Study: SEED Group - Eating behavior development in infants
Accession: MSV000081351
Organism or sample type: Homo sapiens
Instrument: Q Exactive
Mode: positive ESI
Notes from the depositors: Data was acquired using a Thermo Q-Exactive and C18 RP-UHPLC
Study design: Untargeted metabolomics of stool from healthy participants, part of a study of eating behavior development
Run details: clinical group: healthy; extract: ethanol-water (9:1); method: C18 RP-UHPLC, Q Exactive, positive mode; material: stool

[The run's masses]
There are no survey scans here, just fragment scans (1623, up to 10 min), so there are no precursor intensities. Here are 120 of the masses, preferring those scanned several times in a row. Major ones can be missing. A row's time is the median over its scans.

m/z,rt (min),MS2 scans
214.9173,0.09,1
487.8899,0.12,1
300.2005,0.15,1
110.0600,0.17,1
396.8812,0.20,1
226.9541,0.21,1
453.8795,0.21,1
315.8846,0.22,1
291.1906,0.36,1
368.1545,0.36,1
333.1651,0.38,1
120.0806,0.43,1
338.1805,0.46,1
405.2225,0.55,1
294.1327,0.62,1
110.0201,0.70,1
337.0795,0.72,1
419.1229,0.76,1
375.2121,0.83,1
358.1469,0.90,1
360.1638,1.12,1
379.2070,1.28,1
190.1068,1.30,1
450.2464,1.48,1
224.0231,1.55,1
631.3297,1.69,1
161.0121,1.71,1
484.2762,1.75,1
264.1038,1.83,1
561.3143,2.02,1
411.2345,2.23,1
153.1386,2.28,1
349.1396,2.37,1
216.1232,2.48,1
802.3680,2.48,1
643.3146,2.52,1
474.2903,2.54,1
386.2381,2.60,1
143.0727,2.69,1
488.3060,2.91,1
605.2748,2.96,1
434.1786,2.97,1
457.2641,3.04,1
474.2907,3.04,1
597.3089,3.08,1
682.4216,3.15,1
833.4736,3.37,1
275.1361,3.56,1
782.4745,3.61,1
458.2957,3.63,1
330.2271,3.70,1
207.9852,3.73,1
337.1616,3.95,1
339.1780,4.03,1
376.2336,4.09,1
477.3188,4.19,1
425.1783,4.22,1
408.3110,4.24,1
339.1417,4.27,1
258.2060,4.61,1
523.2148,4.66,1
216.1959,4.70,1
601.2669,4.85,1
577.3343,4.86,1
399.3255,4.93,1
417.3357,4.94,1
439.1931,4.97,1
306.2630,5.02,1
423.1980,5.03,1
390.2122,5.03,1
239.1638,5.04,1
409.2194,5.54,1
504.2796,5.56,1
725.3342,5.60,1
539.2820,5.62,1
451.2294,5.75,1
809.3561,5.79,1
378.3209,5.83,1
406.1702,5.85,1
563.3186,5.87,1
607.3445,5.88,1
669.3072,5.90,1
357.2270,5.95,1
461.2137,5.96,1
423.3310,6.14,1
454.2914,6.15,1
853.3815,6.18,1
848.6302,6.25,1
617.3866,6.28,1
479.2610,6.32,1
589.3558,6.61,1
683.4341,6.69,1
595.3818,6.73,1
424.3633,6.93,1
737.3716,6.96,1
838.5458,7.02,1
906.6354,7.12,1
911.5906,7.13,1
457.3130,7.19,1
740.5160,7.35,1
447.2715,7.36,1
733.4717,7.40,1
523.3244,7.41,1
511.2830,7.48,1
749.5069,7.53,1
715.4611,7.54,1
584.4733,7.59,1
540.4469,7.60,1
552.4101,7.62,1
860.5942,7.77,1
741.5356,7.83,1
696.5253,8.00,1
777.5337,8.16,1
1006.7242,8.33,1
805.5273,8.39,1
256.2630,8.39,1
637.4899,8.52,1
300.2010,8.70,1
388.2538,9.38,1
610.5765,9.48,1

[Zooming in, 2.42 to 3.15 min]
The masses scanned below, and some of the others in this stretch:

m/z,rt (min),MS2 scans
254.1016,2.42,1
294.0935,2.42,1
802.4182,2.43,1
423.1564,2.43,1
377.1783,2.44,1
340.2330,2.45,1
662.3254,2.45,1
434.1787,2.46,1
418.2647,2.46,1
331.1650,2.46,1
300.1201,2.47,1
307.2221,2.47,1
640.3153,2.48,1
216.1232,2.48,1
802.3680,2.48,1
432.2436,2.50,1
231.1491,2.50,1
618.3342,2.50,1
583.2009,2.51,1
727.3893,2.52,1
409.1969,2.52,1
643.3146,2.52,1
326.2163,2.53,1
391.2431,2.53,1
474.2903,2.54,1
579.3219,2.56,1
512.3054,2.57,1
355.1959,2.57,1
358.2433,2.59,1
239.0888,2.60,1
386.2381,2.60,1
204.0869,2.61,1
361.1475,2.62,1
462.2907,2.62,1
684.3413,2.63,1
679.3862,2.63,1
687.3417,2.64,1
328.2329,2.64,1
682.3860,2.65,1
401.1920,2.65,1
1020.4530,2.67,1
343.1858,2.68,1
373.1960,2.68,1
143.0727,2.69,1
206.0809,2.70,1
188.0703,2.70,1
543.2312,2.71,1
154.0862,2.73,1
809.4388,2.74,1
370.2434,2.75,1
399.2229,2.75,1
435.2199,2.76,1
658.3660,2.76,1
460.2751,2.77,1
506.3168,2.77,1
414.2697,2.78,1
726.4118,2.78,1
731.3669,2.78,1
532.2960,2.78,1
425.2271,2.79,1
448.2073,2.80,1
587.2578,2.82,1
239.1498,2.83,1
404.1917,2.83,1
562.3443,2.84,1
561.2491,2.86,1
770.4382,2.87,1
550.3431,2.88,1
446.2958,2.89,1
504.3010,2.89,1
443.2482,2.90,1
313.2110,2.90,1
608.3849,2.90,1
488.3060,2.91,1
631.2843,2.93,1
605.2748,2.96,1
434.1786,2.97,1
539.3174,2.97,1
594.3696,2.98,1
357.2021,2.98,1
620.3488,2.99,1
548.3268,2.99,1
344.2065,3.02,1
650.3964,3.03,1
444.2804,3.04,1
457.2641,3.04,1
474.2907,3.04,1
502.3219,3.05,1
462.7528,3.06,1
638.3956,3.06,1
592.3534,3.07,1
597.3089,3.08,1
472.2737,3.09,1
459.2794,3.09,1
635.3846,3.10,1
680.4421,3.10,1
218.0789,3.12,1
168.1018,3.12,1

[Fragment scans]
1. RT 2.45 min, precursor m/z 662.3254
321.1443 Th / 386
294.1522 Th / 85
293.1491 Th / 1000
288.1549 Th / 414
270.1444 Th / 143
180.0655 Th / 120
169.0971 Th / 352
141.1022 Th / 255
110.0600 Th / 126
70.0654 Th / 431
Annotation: Fragments with one fitting formula: 169.0971 C8H13N2O2+, 141.1022 C7H13N2O+, 110.0600 C6H8NO+, 70.0654 C4H8N+. Possible markers: 70.0654 (proline immonium). Tentative formulas, best first: C37H48N3O6S+, score 0.10. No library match.

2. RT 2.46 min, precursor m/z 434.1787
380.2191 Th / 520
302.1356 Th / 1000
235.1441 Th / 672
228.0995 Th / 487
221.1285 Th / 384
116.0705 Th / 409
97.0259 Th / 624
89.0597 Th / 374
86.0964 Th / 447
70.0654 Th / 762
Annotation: Best ion formula, uncertain: C20H29NNaO8+. This ion alone may not settle the call.
Fragment ions: 70.0654: C4H8N+ | 86.0964: C5H12N+ | 89.0597: C4H9O2+ | 97.0259: C3H6NaO2+ | 116.0705: C5H10NO2+ | 228.0995: C12H15NNaO2+ | 302.1356: C15H21NNaO4+

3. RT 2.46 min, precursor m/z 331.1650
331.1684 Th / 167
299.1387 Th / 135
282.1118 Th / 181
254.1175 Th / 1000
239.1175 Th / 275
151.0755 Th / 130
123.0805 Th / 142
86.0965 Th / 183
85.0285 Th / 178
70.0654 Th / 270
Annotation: Composition C18H23N2O4+; not identified further.
Fragment ions: 70.0654: C4H8N+ | 85.0285: C4H5O2+ | 86.0965: C5H12N+ | 123.0805: C8H11O+ | 151.0755: C9H11O2+ | 239.1175: C15H15N2O+ (loss of C3H8O3) | 254.1175: C16H16NO2+ (loss of C2H7NO2) | 282.1118: C17H16NO3+ | 299.1387: C17H19N2O3+ (loss of CH4O) | 331.1684: C18H23N2O4+ (precursor)

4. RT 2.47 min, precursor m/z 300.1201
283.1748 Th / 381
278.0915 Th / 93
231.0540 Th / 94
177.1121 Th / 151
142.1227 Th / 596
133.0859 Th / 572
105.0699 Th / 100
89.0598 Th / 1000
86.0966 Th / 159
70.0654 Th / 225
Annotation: Best ion formula, uncertain: C15H19NNaO4+.
Fragment ions: 70.0654: C4H8N+ | 86.0966: C5H12N+ | 105.0699: C8H9+ | 142.1227: C8H16NO+

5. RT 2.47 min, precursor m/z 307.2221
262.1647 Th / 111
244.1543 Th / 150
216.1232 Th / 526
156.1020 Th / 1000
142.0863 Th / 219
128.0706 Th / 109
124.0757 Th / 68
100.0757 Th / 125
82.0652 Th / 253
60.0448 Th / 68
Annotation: Best ion formula, uncertain: C14H31N2O5+.
Fragment ions: 60.0448: C2H6NO+ | 82.0652: C5H8N+ | 100.0757: C5H10NO+ | 124.0757: C7H10NO+ | 128.0706: C6H10NO2+ | 142.0863: C7H12NO2+ | 156.1020: C8H14NO2+ | 244.1543: C12H22NO4+ | 262.1647: C12H24NO5+ (loss of C2H7N)

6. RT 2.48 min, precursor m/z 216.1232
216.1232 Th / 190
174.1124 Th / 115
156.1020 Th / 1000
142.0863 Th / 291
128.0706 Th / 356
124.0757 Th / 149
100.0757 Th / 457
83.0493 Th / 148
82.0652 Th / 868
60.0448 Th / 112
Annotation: Ion C10H18NO4+, likely [M+H]+ of C10H17NO4; structure open. Class: Carboxylic acids and derivatives.
Fragment ions: 60.0448: C2H6NO+ | 82.0652: C5H8N+ | 83.0493: C5H7O+ | 100.0757: C5H10NO+ | 124.0757: C7H10NO+ (loss of C3H8O3) | 128.0706: C6H10NO2+ (loss of C4H8O2) | 142.0863: C7H12NO2+ (loss of C3H6O2) | 156.1020: C8H14NO2+ (loss of C2H4O2) | 174.1124: C8H16NO3+ (loss of C2H2O) | 216.1232: C10H18NO4+ (precursor)

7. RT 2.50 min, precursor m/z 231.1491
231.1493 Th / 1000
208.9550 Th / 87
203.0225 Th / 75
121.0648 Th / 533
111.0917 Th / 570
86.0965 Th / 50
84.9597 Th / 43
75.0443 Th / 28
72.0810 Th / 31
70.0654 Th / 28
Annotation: Composition C14H19N2O+; not identified further.
Fragment ions: 70.0654: C4H8N+ | 72.0810: C4H10N+ | 86.0965: C5H12N+ | 111.0917: C6H11N2+ | 121.0648: C8H9O+ | 231.1493: C14H19N2O+ (precursor)

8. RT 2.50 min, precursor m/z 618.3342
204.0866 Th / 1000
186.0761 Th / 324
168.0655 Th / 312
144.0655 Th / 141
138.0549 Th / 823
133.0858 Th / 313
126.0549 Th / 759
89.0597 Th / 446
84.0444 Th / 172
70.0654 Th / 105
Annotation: Ion C26H52NO15+, likely [M+H]+ of C26H51NO15; structure open.
Fragment ions: 70.0654: C4H8N+ | 84.0444: C4H6NO+ | 89.0597: C4H9O2+ | 126.0549: C6H8NO2+ | 138.0549: C7H8NO2+ | 144.0655: C6H10NO3+ | 168.0655: C8H10NO3+ | 186.0761: C8H12NO4+ | 204.0866: C8H14NO5+
Structure candidates for C26H51NO15 [M+H]+, most likely first: CC(=O)NC1C(OCCOCCOCCOCCOCCOCCOCCOCCOCCO)OC(CO)C(O)C1O (in silico): 0.19 | none of these: 0.81

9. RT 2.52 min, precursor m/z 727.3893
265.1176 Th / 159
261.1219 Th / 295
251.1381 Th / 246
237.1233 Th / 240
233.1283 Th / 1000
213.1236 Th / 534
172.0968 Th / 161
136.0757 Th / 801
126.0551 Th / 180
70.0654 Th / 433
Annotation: Fragments with one fitting formula: 172.0968 C8H14NO3+, 136.0757 C8H10NO+, 126.0551 C6H8NO2+, 70.0654 C4H8N+. Possible markers: 136.0757 (tyrosine immonium), 70.0654 (proline immonium). Formula: undetermined. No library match.

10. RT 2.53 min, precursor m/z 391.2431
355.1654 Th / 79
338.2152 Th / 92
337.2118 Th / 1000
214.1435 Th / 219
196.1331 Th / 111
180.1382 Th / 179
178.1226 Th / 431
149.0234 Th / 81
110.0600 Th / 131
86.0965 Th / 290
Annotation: Ion C18H35N2O7+, likely [M+H]+ of C18H34N2O7; structure open. Class: Carboxylic acids and derivatives.
Fragment ions: 86.0965: C5H12N+ | 110.0600: C6H8NO+ | 149.0234: C8H5O3+ | 178.1226: C11H16NO+ | 180.1382: C11H18NO+ | 196.1331: C11H18NO2+ | 214.1435: C11H20NO3+ | 337.2118: C18H29N2O4+ (loss of 3 H2O)

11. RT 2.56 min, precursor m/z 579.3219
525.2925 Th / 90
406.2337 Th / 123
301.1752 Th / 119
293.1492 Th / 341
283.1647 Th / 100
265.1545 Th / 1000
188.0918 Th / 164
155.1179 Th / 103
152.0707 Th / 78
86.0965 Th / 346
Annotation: Fragments with one fitting formula: 155.1179 C8H15N2O+, 152.0707 C8H10NO2+, 86.0965 C5H12N+. Possible markers: 86.0965 (leucine or isoleucine immonium). Formula: undetermined. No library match.

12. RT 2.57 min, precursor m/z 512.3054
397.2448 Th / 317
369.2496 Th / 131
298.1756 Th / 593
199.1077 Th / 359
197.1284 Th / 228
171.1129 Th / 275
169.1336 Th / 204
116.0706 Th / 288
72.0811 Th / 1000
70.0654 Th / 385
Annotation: Fragments with one fitting formula: 171.1129 C8H15N2O2+, 169.1336 C9H17N2O+, 116.0706 C5H10NO2+, 72.0811 C4H10N+, 70.0654 C4H8N+. Possible markers: 70.0654 (proline immonium). Formula: undetermined. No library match.

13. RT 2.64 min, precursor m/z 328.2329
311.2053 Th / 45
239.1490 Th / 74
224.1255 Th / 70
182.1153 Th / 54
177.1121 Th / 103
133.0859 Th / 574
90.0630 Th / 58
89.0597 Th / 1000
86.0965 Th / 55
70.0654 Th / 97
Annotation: Ion C14H34NO7+, likely [M+NH4]+ of C14H30O7; structure open. Class: Organooxygen compounds.
Fragment ions: 89.0597: C4H9O2+ | 177.1121: C8H17O4+ | 239.1490: C10H23O6+ (loss of C4H11NO) | 311.2053: C14H31O7+ (loss of NH3)
Structure candidates for C14H30O7 [M+NH4]+, most likely first: CCOCCOCCOCCOCCOCCOCCO: 0.48 | CCC(O)COCCOCCOCCOCCOCCO: 0.03 | none of these: 0.49

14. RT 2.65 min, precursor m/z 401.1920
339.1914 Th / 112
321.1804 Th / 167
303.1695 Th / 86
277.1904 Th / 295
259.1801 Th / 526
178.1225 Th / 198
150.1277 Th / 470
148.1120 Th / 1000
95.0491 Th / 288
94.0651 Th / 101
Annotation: Fragments with one fitting formula: 150.1277 C10H16N+, 148.1120 C10H14N+, 95.0491 C6H7O+, 94.0651 C6H8N+. Tentative formulas, best first: C18H29N2O8+, score 0.30; C19H33N2O3S2+, score 0.17. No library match.

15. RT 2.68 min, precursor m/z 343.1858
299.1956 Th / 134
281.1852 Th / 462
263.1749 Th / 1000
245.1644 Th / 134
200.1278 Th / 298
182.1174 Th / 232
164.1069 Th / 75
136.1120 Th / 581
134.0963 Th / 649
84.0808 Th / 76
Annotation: Mass differences fit CO2 to 299.1956. Tentative formulas, best first: C16H27N2O6+, score 0.65. If right, neutral C16H26N2O6, [M+H]+. Assuming C16H27N2O6+: peaks explained: 299.1956 C15H27N2O4+, 281.1852 C15H25N2O3+, 263.1749 C15H23N2O2+, 245.1644 C15H21N2O+, 200.1278 C10H18NO3+, 182.1174 C10H16NO2+, 164.1069 C10H14NO+, 136.1120 C9H14N+, 134.0963 C9H12N+, 84.0808 C5H10N+. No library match.

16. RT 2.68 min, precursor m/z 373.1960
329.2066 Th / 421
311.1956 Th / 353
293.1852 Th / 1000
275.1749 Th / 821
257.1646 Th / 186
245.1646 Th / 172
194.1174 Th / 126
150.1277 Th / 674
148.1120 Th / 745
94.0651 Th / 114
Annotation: Mass differences fit CO2 to 329.2066. Tentative formulas, best first: C17H29N2O7+, score 0.52. Assuming C17H29N2O7+: fragment formulas: 329.2066 C16H29N2O5+, 311.1956 C16H27N2O4+, 293.1852 C16H25N2O3+, 275.1749 C16H23N2O2+, 257.1646 C16H21N2O+, 245.1646 C15H21N2O+, 194.1174 C11H16NO2+, 150.1277 C10H16N+, 148.1120 C10H14N+, 94.0651 C6H8N+. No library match.

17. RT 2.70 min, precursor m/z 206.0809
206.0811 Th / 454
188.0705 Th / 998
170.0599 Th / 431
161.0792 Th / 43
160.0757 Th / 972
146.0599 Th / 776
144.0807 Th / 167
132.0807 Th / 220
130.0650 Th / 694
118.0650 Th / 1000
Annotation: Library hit: Indolelactic acid; C11H11NO3; [M+H]+; O=C(O)C(O)Cc1c[nH]c2ccccc12. (Organoheterocyclic compounds > Indoles and derivatives).
Fragment ions: 118.0650: C8H8N+ (loss of C3H4O3) | 130.0650: C9H8N+ indolylmethyl (quinolinium) | 132.0807: C9H10N+ (loss of C2H2O3) | 144.0807: C10H10N+ (loss of CH2O3) | 146.0599: C9H8NO+ (loss of C2H4O2) | 160.0757: C10H10NO+ (loss of CH2O2) | 170.0599: C11H8NO+ (loss of 2 H2O) | 188.0705: C11H10NO2+ (loss of H2O) | 206.0811: C11H12NO3+ (precursor)

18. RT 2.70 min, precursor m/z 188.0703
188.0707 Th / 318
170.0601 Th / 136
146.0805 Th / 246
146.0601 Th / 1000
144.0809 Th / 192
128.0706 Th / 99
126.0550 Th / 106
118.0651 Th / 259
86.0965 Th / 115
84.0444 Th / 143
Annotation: Appears at about the same time as scan 17, and together they fit one molecule, C11H11NO3, as [M+H]+ there and [M+H-H2O]+ here. That would make the ion C11H10NO2+.
Fragment ions: 84.0444: C4H6NO+ | 118.0651: C8H8N+ (loss of C3H2O2) | 144.0809: C10H10N+ (loss of CO2) | 146.0601: C9H8NO+ (loss of C2H2O) | 170.0601: C11H8NO+ (loss of H2O) | 188.0707: C11H10NO2+ (precursor)

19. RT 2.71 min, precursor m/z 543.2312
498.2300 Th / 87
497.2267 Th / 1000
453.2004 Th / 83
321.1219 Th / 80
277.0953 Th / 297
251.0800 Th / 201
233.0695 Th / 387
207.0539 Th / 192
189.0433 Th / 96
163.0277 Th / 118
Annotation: Best ion formula, uncertain: C26H36N2NaO9+. This ion alone may not settle the call.
Fragment ions: 251.0800: C13H12N2NaO2+ | 277.0953: C15H14N2NaO2+ | 321.1219: C17H18N2NaO3+ | 497.2267: C25H34N2NaO7+ (loss of CH2O2)

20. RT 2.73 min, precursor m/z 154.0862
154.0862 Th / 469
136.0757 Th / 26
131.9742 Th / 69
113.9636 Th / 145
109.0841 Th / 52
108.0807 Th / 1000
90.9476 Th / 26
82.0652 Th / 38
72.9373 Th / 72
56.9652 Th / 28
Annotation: Composition C8H12NO2+; not identified further.
Fragment ions: 108.0807: C7H10N+ (loss of CH2O2) | 154.0862: C8H12NO2+ (precursor)

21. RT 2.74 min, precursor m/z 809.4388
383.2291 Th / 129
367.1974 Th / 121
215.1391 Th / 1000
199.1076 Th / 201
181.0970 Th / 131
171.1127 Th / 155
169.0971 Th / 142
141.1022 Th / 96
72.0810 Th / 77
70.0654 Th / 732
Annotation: Fragments with one fitting formula: 171.1127 C8H15N2O2+, 169.0971 C8H13N2O2+, 141.1022 C7H13N2O+, 72.0810 C4H10N+, 70.0654 C4H8N+. Possible markers: 70.0654 (proline immonium). Formula: undetermined. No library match.

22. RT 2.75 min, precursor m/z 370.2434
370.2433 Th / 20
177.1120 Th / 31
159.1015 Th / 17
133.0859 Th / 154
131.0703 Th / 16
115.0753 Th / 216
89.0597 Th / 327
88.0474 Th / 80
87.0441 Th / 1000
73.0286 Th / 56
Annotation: Ion C16H36NO8+, likely [M+NH4]+ of C16H32O8; structure open.
Fragment ions: 73.0286: C3H5O2+ | 87.0441: C4H7O2+ | 89.0597: C4H9O2+ | 115.0753: C6H11O2+ | 370.2433: C16H36NO8+ (precursor)

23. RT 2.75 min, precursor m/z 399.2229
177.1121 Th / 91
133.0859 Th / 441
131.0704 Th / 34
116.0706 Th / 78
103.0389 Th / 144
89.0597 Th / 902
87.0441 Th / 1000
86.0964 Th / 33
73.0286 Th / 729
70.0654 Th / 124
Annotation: Fragments with one fitting formula: 116.0706 C5H10NO2+, 103.0389 C4H7O3+, 89.0597 C4H9O2+, 87.0441 C4H7O2+, 73.0286 C3H5O2+, 70.0654 C4H8N+. Possible markers: 89.0597 (polyethylene glycol unit). Tentative formulas, best first: C18H31N4O6+, score 0.33. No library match.

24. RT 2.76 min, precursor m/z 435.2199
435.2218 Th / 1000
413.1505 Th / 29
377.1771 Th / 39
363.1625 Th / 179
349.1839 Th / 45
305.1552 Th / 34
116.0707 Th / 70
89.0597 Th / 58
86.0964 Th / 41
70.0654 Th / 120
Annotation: Fragments with one fitting formula: 116.0707 C5H10NO2+, 89.0597 C4H9O2+, 86.0964 C5H12N+, 70.0654 C4H8N+. Possible markers: 89.0597 (polyethylene glycol unit), 86.0964 (leucine or isoleucine immonium), 70.0654 (proline immonium). Formula: undetermined. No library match.

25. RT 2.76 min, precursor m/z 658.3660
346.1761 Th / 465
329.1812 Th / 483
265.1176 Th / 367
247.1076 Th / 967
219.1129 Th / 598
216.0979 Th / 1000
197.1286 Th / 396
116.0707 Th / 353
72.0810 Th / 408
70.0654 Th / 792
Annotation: Fragments with one fitting formula: 116.0707 C5H10NO2+, 72.0810 C4H10N+, 70.0654 C4H8N+. Possible markers: 70.0654 (proline immonium). Formula: undetermined. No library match.

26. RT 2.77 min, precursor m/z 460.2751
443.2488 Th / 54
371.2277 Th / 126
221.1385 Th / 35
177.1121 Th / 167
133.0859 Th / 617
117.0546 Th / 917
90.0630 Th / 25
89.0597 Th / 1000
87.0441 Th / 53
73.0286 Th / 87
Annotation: [M+NH4]+ of C19H38O11, probably COC(=O)COCCOCCOCCOCCOCCOCCOCCOCCO. Class: Carboxylic acids and derivatives.
Fragment ions: 73.0286: C3H5O2+ | 87.0441: C4H7O2+ | 89.0597: C4H9O2+ | 117.0546: C5H9O3+ | 177.1121: C8H17O4+ | 371.2277: C16H35O9+ (loss of C3H7NO2) | 443.2488: C19H39O11+ (loss of NH3)
Structure candidates for C19H38O11 [M+NH4]+, most likely first: COC(=O)COCCOCCOCCOCCOCCOCCOCCOCCO: 0.73 | O=C(O)CCOCCOCCOCCOCCOCCOCCOCCOCCO: 0.05 | none of these: 0.22

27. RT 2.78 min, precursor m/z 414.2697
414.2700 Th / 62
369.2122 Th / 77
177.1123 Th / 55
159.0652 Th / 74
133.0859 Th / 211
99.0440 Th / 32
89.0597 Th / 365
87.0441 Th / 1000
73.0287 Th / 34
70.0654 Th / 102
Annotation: Ion C18H40NO9+, likely [M+NH4]+ of C18H36O9; structure open.
Fragment ions: 87.0441: C4H7O2+ | 89.0597: C4H9O2+ | 159.0652: C7H11O4+ | 177.1123: C8H17O4+ | 369.2122: C16H33O9+ (loss of C2H7N) | 414.2700: C18H40NO9+ (precursor)
Structure candidates for C18H36O9 [M+NH4]+, most likely first: C=COCCOCCOCCOCCOCCOCCOCCOCCO: 0.34 | none of these: 0.66

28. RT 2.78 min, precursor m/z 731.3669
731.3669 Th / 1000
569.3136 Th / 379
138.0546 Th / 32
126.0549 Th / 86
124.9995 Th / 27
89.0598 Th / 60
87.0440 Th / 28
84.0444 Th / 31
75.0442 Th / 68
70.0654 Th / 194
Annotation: Mass differences fit C6H10O5 to 569.3136. Fragments with one fitting formula: 138.0546 C7H8NO2+, 126.0549 C6H8NO2+, 89.0598 C4H9O2+, 87.0440 C4H7O2+, 84.0444 C4H6NO+, 75.0442 C3H7O2+, 70.0654 C4H8N+. Possible markers: 89.0598 (polyethylene glycol unit), 70.0654 (proline immonium). Formula: undetermined. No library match.

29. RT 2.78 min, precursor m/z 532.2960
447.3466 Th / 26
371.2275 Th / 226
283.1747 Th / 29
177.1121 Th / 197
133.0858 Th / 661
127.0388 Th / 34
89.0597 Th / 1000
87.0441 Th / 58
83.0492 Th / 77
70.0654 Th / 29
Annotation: Ion C22H46NO13+, likely [M+NH4]+ of C22H42O13; structure open. Class: Carboxylic acids and derivatives. A better scan would help confirm this.
Fragment ions: 83.0492: C5H7O+ | 87.0441: C4H7O2+ | 89.0597: C4H9O2+ | 177.1121: C8H17O4+ | 371.2275: C16H35O9+
Structure candidates for C22H42O13 [M+NH4]+, most likely first: COC(=O)CCOCCOCCOCCOCCOCCOCCOCCOCCOCC(=O)O: 0.24 | O=CCOCCOCCOCCOCCOCCOCCOCCOCCOCCOCC(=O)O: 0.13 | CC(=O)OCCOCCOCCOCCOCCOCCOCCOCCOCCOCC(=O)O: 0.08 | none of these: 0.55

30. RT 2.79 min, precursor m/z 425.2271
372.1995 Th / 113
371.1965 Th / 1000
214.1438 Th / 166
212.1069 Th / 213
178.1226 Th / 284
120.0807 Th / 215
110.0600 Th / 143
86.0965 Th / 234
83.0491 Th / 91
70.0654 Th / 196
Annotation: Ion C21H33N2O7+, likely [M+H]+ of C21H32N2O7; structure open.
Fragment ions: 70.0654: C4H8N+ | 83.0491: C5H7O+ | 86.0965: C5H12N+ | 110.0600: C6H8NO+ | 120.0807: C8H10N+ | 178.1226: C11H16NO+ | 212.1069: C14H14NO+ | 214.1438: C11H20NO3+ | 371.1965: C21H27N2O4+ (loss of 3 H2O)

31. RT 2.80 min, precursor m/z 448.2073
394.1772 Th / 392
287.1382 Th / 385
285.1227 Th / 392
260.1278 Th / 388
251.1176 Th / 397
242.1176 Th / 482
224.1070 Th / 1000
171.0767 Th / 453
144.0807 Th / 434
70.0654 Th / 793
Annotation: Best ion formula, uncertain: C22H30N3O7+. A better scan would help confirm this.
Fragment ions: 70.0654: C4H8N+ | 144.0807: C10H10N+ | 171.0767: C7H11N2O3+ | 224.1070: C15H14NO+ | 242.1176: C15H16NO2+ | 251.1176: C16H15N2O+ | 260.1278: C15H18NO3+ | 285.1227: C16H17N2O3+ | 287.1382: C16H19N2O3+ | 394.1772: C22H24N3O4+ (loss of 3 H2O)

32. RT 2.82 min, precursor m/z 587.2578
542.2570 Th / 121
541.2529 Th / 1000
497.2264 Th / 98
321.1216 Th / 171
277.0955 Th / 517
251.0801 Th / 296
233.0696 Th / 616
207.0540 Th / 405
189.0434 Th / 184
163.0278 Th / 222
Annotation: Mass differences fit CH2O2 to 541.2529. Formula: undetermined. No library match.

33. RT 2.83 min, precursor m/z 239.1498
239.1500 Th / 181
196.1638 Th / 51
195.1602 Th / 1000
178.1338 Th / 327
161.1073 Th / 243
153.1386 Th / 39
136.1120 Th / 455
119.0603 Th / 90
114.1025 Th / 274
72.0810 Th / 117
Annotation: Ion C11H19N4O2+, likely [M+H]+ of C11H18N4O2; structure open.
Fragment ions: 72.0810: C4H10N+ | 114.1025: C5H12N3+ | 119.0603: C7H7N2+ | 136.1120: C9H14N+ | 161.1073: C10H13N2+ (loss of CH6N2O2) | 178.1338: C10H16N3+ (loss of CH3NO2) | 195.1602: C10H19N4+ (loss of CO2) | 239.1500: C11H19N4O2+ (precursor)

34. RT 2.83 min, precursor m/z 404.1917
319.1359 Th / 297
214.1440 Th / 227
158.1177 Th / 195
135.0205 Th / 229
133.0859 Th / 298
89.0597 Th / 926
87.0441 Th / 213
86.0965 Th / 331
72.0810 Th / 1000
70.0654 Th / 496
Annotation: Fragments with one fitting formula: 158.1177 C8H16NO2+, 89.0597 C4H9O2+, 87.0441 C4H7O2+, 86.0965 C5H12N+, 72.0810 C4H10N+, 70.0654 C4H8N+. Possible markers: 89.0597 (polyethylene glycol unit), 86.0965 (leucine or isoleucine immonium), 70.0654 (proline immonium). Formula: undetermined. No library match.

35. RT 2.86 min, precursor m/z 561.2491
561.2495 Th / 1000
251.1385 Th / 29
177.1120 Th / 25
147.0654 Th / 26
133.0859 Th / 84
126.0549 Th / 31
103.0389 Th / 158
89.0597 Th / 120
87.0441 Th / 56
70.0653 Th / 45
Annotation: Tentative formulas, best first: C21H41N2O15+, score 0.57. Assuming C21H41N2O15+: assigned ions: 251.1385 C13H19N2O3+, 177.1120 C8H17O4+, 147.0654 C6H11O4+, 126.0549 C6H8NO2+, 103.0389 C4H7O3+, 89.0597 C4H9O2+, 87.0441 C4H7O2+, 70.0653 C4H8N+. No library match.

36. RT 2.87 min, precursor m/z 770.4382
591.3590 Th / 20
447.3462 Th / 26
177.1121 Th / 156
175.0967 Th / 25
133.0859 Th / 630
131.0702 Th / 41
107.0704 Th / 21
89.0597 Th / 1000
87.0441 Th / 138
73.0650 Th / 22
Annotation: Fragments with one fitting formula: 89.0597 C4H9O2+, 87.0441 C4H7O2+. Possible markers: 89.0597 (polyethylene glycol unit). Formula: undetermined. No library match.

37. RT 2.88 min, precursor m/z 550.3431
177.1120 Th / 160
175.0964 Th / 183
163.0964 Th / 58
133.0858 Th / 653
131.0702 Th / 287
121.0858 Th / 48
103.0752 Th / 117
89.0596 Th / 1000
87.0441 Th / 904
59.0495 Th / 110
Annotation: Ion C23H52NO13+, likely [M+NH4]+ of C23H48O13; structure open.
Fragment ions: 59.0495: C3H7O+ | 87.0441: C4H7O2+ | 89.0596: C4H9O2+ | 103.0752: C5H11O2+ | 121.0858: C5H13O3+ | 131.0702: C6H11O3+ | 163.0964: C7H15O4+ | 175.0964: C8H15O4+ | 177.1120: C8H17O4+

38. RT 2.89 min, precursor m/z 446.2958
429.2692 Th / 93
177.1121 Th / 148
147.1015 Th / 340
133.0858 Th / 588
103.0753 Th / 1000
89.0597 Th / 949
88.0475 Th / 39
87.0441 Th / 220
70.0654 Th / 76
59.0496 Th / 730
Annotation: [M+NH4]+ of C19H40O10, probably nonaethylene glycol monomethyl ether, COCCOCCOCCOCCOCCOCCOCCOCCOCCO. Class: Organooxygen compounds.
Fragment ions: 59.0496: C3H7O+ | 87.0441: C4H7O2+ | 89.0597: C4H9O2+ | 103.0753: C5H11O2+ | 147.1015: C7H15O3+ | 177.1121: C8H17O4+ | 429.2692: C19H41O10+ (loss of NH3)
Structure candidates for C19H40O10 [M+NH4]+, most likely first: nonaethylene glycol monomethyl ether, COCCOCCOCCOCCOCCOCCOCCOCCOCCO: 0.74 | none of these: 0.26

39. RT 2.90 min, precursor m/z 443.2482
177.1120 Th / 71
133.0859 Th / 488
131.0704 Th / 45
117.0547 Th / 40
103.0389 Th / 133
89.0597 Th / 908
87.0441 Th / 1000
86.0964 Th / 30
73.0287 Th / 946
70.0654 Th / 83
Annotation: Best ion formula, uncertain: C19H39O11+. This ion alone may not settle the call.
Fragment ions: 73.0287: C3H5O2+ | 87.0441: C4H7O2+ | 89.0597: C4H9O2+ | 103.0389: C4H7O3+ | 117.0547: C5H9O3+ | 131.0704: C6H11O3+ | 177.1120: C8H17O4+

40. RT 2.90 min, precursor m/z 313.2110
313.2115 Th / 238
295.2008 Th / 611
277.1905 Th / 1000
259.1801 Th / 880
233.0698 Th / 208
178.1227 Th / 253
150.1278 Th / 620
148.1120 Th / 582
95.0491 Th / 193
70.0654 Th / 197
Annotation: Best ion formula, uncertain: C16H29N2O4+. A better scan would help confirm this.
Fragment ions: 70.0654: C4H8N+ | 95.0491: C6H7O+ | 148.1120: C10H14N+ | 150.1278: C10H16N+ | 178.1227: C11H16NO+ | 259.1801: C16H23N2O+ (loss of 3 H2O) | 277.1905: C16H25N2O2+ (loss of 2 H2O) | 295.2008: C16H27N2O3+ (loss of H2O) | 313.2115: C16H29N2O4+ (precursor)

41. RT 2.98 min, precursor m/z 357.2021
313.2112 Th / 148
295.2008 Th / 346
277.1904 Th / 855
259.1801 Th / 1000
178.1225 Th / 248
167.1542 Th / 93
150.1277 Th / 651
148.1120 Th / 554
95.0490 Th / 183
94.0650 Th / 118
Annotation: Best ion formula, uncertain: C17H29N2O6+.
Fragment ions: 94.0650: C6H8N+ | 95.0490: C6H7O+ | 148.1120: C10H14N+ | 150.1277: C10H16N+ | 167.1542: C10H19N2+ | 178.1225: C11H16NO+ | 259.1801: C16H23N2O+ | 277.1904: C16H25N2O2+ (loss of CH4O4) | 295.2008: C16H27N2O3+ (loss of CH2O3) | 313.2112: C16H29N2O4+ (loss of CO2)

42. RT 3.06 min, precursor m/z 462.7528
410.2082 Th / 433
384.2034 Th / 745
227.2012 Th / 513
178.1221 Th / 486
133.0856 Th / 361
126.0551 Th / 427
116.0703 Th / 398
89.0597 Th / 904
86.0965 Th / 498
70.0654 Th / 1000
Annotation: Fragments with one fitting formula: 126.0551 C6H8NO2+, 116.0703 C5H10NO2+, 89.0597 C4H9O2+, 86.0965 C5H12N+, 70.0654 C4H8N+. Possible markers: 89.0597 (polyethylene glycol unit), 86.0965 (leucine or isoleucine immonium), 70.0654 (proline immonium). Formula: undetermined. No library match.

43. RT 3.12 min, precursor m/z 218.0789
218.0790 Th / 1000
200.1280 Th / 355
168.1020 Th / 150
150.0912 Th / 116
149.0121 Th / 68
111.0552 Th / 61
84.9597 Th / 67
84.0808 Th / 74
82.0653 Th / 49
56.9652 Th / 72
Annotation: Composition C10H13NNaO3+; not identified further. This ion alone may not settle the call.

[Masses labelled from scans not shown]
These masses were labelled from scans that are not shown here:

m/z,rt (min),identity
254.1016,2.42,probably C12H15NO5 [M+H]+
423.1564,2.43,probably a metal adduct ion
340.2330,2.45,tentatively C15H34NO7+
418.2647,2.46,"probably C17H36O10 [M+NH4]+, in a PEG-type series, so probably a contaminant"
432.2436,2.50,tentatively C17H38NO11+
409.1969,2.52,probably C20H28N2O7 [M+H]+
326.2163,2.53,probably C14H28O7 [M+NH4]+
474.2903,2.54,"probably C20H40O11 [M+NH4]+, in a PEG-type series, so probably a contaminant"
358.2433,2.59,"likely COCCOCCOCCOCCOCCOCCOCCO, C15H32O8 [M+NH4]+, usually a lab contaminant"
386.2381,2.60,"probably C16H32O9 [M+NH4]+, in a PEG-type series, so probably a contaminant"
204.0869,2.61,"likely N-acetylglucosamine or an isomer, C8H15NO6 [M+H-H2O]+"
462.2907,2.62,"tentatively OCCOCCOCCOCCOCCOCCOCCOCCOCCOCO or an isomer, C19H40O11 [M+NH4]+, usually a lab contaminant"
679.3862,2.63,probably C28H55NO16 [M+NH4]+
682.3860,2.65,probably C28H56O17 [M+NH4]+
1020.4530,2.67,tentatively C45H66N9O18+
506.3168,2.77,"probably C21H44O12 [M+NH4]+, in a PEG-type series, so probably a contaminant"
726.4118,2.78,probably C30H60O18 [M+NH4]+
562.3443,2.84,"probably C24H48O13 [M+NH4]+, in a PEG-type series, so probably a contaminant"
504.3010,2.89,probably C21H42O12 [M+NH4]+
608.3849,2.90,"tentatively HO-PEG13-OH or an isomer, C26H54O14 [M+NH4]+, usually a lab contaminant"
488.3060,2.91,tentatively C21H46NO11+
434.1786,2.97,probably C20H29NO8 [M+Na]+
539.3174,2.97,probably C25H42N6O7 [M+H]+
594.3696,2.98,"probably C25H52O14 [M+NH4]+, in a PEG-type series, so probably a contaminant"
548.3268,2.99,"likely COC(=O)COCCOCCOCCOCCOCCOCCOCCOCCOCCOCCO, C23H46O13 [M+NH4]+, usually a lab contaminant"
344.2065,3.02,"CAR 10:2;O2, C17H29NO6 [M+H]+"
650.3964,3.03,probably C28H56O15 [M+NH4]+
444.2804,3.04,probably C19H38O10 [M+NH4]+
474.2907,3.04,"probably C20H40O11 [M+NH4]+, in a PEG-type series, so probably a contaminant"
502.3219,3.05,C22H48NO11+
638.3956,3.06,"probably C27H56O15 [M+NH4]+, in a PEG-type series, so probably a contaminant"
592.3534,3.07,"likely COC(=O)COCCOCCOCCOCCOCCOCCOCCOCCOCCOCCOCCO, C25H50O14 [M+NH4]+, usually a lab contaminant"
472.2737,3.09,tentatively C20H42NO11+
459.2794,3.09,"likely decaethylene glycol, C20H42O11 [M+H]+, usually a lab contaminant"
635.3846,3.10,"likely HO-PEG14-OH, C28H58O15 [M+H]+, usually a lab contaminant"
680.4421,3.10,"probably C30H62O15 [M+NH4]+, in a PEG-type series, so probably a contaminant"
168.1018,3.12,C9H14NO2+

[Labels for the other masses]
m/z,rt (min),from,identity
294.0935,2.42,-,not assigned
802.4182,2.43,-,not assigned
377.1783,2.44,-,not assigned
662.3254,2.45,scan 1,not assigned
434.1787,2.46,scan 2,tentatively C20H29NNaO8+
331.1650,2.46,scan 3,C18H23N2O4+
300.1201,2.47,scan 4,tentatively C15H19NNaO4+
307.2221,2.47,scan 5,tentatively C14H31N2O5+
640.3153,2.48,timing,probably [M+Na]+ of the molecule that gives 618.3342 (C26H51NO15)
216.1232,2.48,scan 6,probably C10H17NO4 [M+H]+
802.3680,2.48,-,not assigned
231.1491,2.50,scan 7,C14H19N2O+
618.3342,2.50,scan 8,probably C26H51NO15 [M+H]+
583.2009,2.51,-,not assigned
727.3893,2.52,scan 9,not assigned
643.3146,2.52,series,"probably an ethoxylated polymer, in a series 44.026 Da apart in neutral mass"
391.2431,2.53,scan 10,probably C18H34N2O7 [M+H]+
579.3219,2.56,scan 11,not assigned
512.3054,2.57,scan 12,not assigned
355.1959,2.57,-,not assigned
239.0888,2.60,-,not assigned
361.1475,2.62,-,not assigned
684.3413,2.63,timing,probably [M+Na]+ of the molecule that gives 679.3862 (C28H55NO16)
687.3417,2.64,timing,probably [M+Na]+ of the molecule that gives 682.3860 (C28H56O17)
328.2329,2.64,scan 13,probably C14H30O7 [M+NH4]+
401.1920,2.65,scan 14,not assigned
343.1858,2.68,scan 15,not assigned
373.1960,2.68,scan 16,not assigned
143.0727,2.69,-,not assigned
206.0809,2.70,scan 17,"putatively Indolelactic acid, C11H11NO3 [M+H]+"
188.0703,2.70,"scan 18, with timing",probably [M+H-H2O]+ of the molecule that gives 206.0809 (putatively Indolelactic acid)
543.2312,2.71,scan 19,tentatively C26H36N2NaO9+
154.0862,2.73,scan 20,C8H12NO2+
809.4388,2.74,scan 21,not assigned
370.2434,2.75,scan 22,probably C16H32O8 [M+NH4]+
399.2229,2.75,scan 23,not assigned
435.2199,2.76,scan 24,not assigned
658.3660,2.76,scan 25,not assigned
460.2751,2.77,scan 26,"likely COC(=O)COCCOCCOCCOCCOCCOCCOCCOCCO, C19H38O11 [M+NH4]+, usually a lab contaminant"
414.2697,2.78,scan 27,probably C18H36O9 [M+NH4]+
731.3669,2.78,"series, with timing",probably [M+Na]+ of the molecule that gives 726.4118 (C30H60O18)
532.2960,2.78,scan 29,probably C22H42O13 [M+NH4]+
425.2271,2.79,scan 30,probably C21H32N2O7 [M+H]+
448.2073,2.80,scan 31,tentatively C22H30N3O7+
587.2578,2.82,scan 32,not assigned
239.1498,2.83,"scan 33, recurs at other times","probably C11H18N4O2 [M+H]+ (perhaps background, or a peak's tail)"
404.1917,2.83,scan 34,not assigned
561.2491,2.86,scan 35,not assigned
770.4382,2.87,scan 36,not assigned
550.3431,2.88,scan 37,"probably C23H48O13 [M+NH4]+, in a PEG-type series, so probably a contaminant"
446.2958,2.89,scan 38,"likely nonaethylene glycol monomethyl ether, C19H40O10 [M+NH4]+, usually a lab contaminant"
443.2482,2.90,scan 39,tentatively C19H39O11+
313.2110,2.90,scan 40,tentatively C16H29N2O4+
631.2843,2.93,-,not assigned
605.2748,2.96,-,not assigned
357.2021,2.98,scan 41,tentatively C17H29N2O6+
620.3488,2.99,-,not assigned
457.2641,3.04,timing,"probably [M+H]+ of the molecule that gives 474.2907 (C20H40O11), in a PEG-type series, so probably a contaminant"
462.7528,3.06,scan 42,not assigned
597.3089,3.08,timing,"probably [M+Na]+ of the molecule that gives 592.3534 (likely COC(=O)COCCOCCOCCOCCOCCOCCOCCOCCOCCOCCOCCO), usually a lab contaminant"
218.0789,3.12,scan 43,probably C10H13NNaO3+

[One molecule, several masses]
- At 2.50 min, 2 masses probably come from one molecule, C26H51NO15: 618.3342 [M+H]+ and 640.3153 [M+Na]+.
- At 2.63 min, 2 masses probably come from one molecule, C28H55NO16: 679.3862 [M+NH4]+ and 684.3413 [M+Na]+.
- At 2.65 min, 2 masses probably come from one molecule, C28H56O17: 682.3860 [M+NH4]+ and 687.3417 [M+Na]+.
- At 2.70 min, 2 masses probably come from one molecule, putatively Indolelactic acid (C11H11NO3): 206.0809 [M+H]+ and 188.0703 [M+H-H2O]+.
- At 2.78 min, 2 masses probably come from one molecule, C30H60O18: 726.4118 [M+NH4]+ and 731.3669 [M+Na]+.
- At 3.04 min, 2 masses probably come from one molecule, C20H40O11, in a PEG-type series, so probably a contaminant: 474.2907 [M+NH4]+ and 457.2641 [M+H]+.
- At 3.07 min, 2 masses probably come from one molecule, likely COC(=O)COCCOCCOCCOCCOCCOCCOCCOCCOCCOCCOCCO (C25H50O14), usually a lab contaminant: 592.3534 [M+NH4]+ and 597.3089 [M+Na]+.